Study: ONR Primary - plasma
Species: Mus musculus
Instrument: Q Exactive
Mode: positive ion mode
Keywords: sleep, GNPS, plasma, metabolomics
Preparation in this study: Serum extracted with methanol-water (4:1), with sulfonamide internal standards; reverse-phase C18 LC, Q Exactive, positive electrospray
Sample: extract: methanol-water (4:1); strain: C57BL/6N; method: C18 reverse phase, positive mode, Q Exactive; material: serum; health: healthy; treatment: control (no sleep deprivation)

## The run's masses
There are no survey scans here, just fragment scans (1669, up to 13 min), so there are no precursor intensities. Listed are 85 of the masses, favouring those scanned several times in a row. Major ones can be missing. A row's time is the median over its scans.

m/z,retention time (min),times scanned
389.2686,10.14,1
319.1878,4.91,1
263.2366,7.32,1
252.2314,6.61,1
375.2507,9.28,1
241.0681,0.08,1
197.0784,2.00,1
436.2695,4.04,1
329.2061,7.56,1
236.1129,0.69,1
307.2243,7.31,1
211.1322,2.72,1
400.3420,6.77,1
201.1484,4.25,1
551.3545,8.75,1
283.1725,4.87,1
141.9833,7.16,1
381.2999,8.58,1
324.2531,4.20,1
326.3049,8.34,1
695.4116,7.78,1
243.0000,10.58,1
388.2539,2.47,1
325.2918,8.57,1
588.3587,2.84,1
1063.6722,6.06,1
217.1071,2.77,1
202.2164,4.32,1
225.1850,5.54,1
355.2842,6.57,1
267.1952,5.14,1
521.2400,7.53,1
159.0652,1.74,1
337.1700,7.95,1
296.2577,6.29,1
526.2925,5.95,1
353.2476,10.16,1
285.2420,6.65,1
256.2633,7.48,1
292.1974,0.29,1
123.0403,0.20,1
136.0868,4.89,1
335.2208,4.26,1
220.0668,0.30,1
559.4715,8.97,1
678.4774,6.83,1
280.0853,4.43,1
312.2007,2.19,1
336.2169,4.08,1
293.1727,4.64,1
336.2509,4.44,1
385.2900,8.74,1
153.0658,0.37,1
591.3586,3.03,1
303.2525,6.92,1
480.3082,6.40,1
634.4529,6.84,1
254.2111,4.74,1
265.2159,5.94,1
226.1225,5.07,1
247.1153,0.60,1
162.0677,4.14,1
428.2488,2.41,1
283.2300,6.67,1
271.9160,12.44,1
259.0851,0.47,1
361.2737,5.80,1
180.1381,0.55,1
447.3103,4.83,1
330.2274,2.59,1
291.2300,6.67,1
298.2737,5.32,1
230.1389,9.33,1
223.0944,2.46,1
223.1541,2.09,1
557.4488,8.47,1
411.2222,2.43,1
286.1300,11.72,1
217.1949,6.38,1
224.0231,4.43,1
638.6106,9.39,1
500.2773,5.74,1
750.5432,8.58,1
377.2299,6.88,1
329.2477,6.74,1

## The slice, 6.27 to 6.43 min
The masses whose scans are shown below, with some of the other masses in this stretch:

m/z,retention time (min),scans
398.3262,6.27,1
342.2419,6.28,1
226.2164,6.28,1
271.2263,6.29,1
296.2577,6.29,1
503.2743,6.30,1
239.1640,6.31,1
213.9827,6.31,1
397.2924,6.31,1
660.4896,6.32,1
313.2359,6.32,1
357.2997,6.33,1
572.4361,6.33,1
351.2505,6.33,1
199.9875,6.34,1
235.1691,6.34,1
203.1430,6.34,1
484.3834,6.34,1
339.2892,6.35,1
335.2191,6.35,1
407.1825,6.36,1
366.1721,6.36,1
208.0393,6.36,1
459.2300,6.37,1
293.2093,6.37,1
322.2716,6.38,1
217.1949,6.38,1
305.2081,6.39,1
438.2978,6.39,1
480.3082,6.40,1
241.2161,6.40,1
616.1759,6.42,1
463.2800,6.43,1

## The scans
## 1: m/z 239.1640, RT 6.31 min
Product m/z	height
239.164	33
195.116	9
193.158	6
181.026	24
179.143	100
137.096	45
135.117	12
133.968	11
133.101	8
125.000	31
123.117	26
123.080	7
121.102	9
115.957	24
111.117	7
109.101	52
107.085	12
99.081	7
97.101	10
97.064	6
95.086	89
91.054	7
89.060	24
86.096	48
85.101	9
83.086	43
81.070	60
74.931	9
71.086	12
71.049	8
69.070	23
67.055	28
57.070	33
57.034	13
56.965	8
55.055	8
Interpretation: Mass differences fit C2H4O2 to 179.143. Fragments with one fitting formula: 135.117 C10H15+, 133.101 C10H13+, 123.117 C9H15+, 123.080 C8H11O+, 121.102 C9H13+, 111.117 C8H15+, 109.101 C8H13+, 107.085 C8H11+, 99.081 C6H11O+, 97.101 C7H13+, 95.086 C7H11+, 91.054 C7H7+, 89.060 C4H9O2+, 86.096 C5H12N+, 85.101 C6H13+, 83.086 C6H11+, 81.070 C6H9+, 71.086 C5H11+, 71.049 C4H7O+, 69.070 C5H9+, 67.055 C5H7+, 57.070 C4H9+, 57.034 C3H5O+, 55.055 C4H7+. Possible markers: 89.060 (polyethylene glycol unit), 86.096 (leucine or isoleucine immonium). No confident formula. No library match.

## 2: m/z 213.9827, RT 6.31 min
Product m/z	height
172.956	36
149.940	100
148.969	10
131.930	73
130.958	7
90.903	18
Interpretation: Reads as inorganic or metal-containing ion. Confidence 0.80.

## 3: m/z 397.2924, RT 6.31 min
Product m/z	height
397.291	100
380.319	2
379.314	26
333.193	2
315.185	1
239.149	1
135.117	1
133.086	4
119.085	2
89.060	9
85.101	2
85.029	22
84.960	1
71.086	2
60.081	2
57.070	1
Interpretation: Fragments with one fitting formula: 133.086 C6H13O3+, 119.085 C9H11+, 89.060 C4H9O2+, 85.101 C6H13+, 85.029 C4H5O2+, 71.086 C5H11+, 60.081 C3H10N+. Possible markers: 89.060 (polyethylene glycol unit), 85.029 (the acylcarnitine marker). No confident formula. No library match.

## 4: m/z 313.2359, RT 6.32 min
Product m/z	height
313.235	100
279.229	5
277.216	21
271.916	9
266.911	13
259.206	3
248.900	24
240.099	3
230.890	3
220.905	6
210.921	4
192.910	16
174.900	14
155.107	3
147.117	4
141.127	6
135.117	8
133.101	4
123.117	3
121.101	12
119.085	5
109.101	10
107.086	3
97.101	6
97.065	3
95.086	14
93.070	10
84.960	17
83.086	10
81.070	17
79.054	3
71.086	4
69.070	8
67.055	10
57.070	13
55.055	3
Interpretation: Mass differences fit 2 H2O to 277.216. Fragments with one fitting formula: 155.107 C9H15O2+, 141.127 C9H17O+, 135.117 C10H15+, 123.117 C9H15+, 121.101 C9H13+, 109.101 C8H13+, 107.086 C8H11+, 97.101 C7H13+, 97.065 C6H9O+, 95.086 C7H11+, 93.070 C7H9+, 83.086 C6H11+, 81.070 C6H9+, 79.054 C6H7+, 71.086 C5H11+, 69.070 C5H9+, 67.055 C5H7+, 57.070 C4H9+, 55.055 C4H7+. No confident formula. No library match.

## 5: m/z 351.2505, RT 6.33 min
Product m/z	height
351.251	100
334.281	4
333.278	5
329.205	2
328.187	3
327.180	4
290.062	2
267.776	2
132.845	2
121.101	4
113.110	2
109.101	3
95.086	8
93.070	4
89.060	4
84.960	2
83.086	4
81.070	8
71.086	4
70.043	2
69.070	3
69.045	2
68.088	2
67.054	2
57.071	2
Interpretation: Ion C19H36NaO4+, likely [M+Na]+ of C19H36O4; structure open. A better scan would help confirm this. Confidence 0.87.
Peaks:
57.071 C4H9+
67.054 C5H7+
69.070 C5H9+
71.086 C5H11+
81.070 C6H9+
83.086 C6H11+
93.070 C7H9+
95.086 C7H11+
109.101 C8H13+
121.101 C9H13+
351.251 C19H36NaO4+ (precursor)

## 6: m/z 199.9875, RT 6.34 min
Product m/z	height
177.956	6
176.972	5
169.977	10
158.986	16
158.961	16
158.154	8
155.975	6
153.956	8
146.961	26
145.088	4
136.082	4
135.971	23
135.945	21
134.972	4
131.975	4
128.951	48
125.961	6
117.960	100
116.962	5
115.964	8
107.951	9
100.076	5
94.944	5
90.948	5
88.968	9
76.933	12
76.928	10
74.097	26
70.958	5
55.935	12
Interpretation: Reads as inorganic or metal-containing ion. Confidence 0.80.

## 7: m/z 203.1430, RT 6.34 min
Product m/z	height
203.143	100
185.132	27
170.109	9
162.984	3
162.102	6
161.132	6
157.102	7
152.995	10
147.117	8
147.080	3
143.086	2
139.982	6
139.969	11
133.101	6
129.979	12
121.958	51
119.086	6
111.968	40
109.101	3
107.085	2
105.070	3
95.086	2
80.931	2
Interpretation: Best ion formula, uncertain: C14H19O+. The call may need more than this one scan.

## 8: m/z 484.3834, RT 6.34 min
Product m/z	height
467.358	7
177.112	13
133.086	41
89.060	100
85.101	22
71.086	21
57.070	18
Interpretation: [M+NH4]+ of C24H50O8; a weak lead is CCCCCCCCCCOCCOCCOCCOCCOCCOCCOCCO or something close to it. Confidence 0.67. Likely class: Organooxygen compounds.
Peaks:
57.070 C4H9+
71.086 C5H11+
85.101 C6H13+
89.060 C4H9O2+
133.086 C6H13O3+
177.112 C8H17O4+
467.358 C24H51O8+ loss of NH3

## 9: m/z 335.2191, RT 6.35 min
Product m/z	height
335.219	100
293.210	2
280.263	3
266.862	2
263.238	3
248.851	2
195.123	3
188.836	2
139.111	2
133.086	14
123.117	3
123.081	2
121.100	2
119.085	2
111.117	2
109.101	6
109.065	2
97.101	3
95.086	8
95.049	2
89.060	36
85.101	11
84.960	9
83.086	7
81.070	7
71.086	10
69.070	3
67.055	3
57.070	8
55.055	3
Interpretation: Best ion formula, uncertain: C18H32NaO4+. Confidence 0.50.
Peaks:
55.055 C4H7+
57.070 C4H9+
67.055 C5H7+
69.070 C5H9+
71.086 C5H11+
81.070 C6H9+
83.086 C6H11+
85.101 C6H13+
95.049 C6H7O+
95.086 C7H11+
97.101 C7H13+
109.065 C7H9O+
109.101 C8H13+
111.117 C8H15+
119.085 C9H11+
121.100 C9H13+
123.081 C8H11O+
123.117 C9H15+
139.111 C9H15O+
293.210 C18H29O3+
335.219 C18H32NaO4+ (precursor)

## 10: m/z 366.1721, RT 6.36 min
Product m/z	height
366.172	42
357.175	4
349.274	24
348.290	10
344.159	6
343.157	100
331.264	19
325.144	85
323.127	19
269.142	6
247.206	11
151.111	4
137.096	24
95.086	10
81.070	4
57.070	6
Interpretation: Fragments with one fitting formula: 137.096 C9H13O+, 95.086 C7H11+, 57.070 C4H9+. No confident formula. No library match.

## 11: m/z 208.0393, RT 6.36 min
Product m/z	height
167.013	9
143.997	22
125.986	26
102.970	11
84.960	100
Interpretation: Reads as calcium adduct ion (CaC7H10N3O2+). Confidence 0.80.

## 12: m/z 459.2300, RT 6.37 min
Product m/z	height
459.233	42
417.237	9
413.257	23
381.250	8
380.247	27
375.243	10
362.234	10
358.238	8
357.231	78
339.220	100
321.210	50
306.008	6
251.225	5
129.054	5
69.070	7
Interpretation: Fragments with one fitting formula: 129.054 C6H9O3+, 69.070 C5H9+. Ranked ion formulas (unconfirmed): C25H35N2O4S+ 0.18. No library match.

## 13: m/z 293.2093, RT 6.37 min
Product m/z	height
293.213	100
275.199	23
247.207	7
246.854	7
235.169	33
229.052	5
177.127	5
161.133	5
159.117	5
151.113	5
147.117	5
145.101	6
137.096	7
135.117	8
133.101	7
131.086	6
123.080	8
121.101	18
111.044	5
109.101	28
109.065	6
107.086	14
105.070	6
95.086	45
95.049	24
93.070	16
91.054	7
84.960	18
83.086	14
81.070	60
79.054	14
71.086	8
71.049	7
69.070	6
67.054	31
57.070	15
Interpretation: Mass differences fit H2O to 275.199. Fragments with one fitting formula: 147.117 C11H15+, 145.101 C11H13+, 137.096 C9H13O+, 123.080 C8H11O+, 121.101 C9H13+, 111.044 C6H7O2+, 109.101 C8H13+, 109.065 C7H9O+, 105.070 C8H9+, 95.086 C7H11+, 95.049 C6H7O+, 93.070 C7H9+, 91.054 C7H7+, 83.086 C6H11+, 81.070 C6H9+, 79.054 C6H7+, 71.086 C5H11+, 71.049 C4H7O+, 69.070 C5H9+, 67.054 C5H7+, 57.070 C4H9+. Ranked ion formulas (unconfirmed): C16H30NaO3+ 0.09. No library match.

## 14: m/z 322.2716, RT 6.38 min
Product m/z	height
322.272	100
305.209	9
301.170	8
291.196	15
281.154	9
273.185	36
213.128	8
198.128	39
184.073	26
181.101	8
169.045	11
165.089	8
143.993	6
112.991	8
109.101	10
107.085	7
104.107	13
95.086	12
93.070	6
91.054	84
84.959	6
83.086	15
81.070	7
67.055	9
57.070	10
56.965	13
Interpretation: Fragments with one fitting formula: 109.101 C8H13+, 107.085 C8H11+, 104.107 C5H14NO+, 95.086 C7H11+, 93.070 C7H9+, 91.054 C7H7+, 83.086 C6H11+, 81.070 C6H9+, 67.055 C5H7+, 57.070 C4H9+. Possible markers: 104.107 (choline), 91.054 (benzyl or tropylium). No confident formula. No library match.

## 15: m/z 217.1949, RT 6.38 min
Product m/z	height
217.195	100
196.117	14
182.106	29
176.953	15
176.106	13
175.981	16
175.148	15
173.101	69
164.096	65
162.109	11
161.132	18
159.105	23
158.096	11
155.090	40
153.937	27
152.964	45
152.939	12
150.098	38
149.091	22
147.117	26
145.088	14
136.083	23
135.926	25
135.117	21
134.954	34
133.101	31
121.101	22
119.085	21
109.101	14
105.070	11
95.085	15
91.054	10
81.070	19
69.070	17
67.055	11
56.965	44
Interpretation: Best ion formula, uncertain: C16H25+. The call may need more than this one scan. Some main peaks are unassigned, so the spectrum may be mixed.

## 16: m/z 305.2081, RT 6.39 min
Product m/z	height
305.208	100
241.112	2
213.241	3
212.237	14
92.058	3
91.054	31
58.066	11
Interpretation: Ion formula C17H30NaO3+; adduct and structure open. This ion alone may not settle the call. Confidence 0.96.
Peaks:
91.054 C7H7+
305.208 C17H30NaO3+ (precursor)

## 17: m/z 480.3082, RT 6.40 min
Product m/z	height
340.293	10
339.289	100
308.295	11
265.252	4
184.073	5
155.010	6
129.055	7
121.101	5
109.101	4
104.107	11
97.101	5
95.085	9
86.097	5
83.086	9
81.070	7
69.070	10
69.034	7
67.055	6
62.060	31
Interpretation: LPE 18:1, C23H46NO7P, [M+H]+; lysophosphatidylethanolamine by its class-specific fragments. The chain is known only by its carbons and double bonds.
Peaks:
62.060 C2H8NO+
67.055 C5H7+
69.034 C4H5O+
69.070 C5H9+
81.070 C6H9+
83.086 C6H11+
95.085 C7H11+
97.101 C7H13+
109.101 C8H13+
121.101 C9H13+
129.055 C6H9O3+
155.010 C3H8O5P+
265.252 C18H33O+
308.295 C20H38NO+
339.289 C21H39O3+

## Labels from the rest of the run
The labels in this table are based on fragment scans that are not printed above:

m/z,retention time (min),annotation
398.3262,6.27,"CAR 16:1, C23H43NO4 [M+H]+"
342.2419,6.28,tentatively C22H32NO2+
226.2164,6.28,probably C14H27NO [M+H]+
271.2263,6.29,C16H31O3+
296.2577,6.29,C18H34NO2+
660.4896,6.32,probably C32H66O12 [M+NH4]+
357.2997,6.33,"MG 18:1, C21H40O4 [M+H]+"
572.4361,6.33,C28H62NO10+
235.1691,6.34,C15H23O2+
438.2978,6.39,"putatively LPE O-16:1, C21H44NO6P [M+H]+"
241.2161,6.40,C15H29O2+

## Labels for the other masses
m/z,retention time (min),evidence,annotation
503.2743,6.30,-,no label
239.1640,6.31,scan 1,no label
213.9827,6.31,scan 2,probably an inorganic or metal-containing ion
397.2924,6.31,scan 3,no label
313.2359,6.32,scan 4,no label
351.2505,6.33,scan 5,probably C19H36O4 [M+Na]+
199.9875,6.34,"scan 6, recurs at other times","probably an inorganic or metal-containing ion (perhaps background, or a peak's tail)"
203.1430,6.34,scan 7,tentatively C14H19O+
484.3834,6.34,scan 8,"tentatively CCCCCCCCCCOCCOCCOCCOCCOCCOCCOCCO or an isomer, C24H50O8 [M+NH4]+, usually a lab contaminant"
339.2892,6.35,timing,probably [M+H-H2O]+ of the molecule that gives 357.2997 (MG 18:1)
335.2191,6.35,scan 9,tentatively C18H32NaO4+
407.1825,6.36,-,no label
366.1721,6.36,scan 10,no label
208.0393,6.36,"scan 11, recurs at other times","probably a calcium adduct ion (perhaps background, or a peak's tail)"
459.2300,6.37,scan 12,no label
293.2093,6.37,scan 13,no label
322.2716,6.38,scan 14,no label
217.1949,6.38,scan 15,tentatively C16H25+ (the spectrum may be mixed)
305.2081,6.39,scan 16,probably C17H30NaO3+
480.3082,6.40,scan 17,"LPE 18:1, C23H46NO7P [M+H]+"
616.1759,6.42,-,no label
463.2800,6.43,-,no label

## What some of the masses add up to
- At 6.33 min, 2 masses probably come from one molecule, MG 18:1 (C21H40O4): 357.2997 [M+H]+ and 339.2892 [M+H-H2O]+.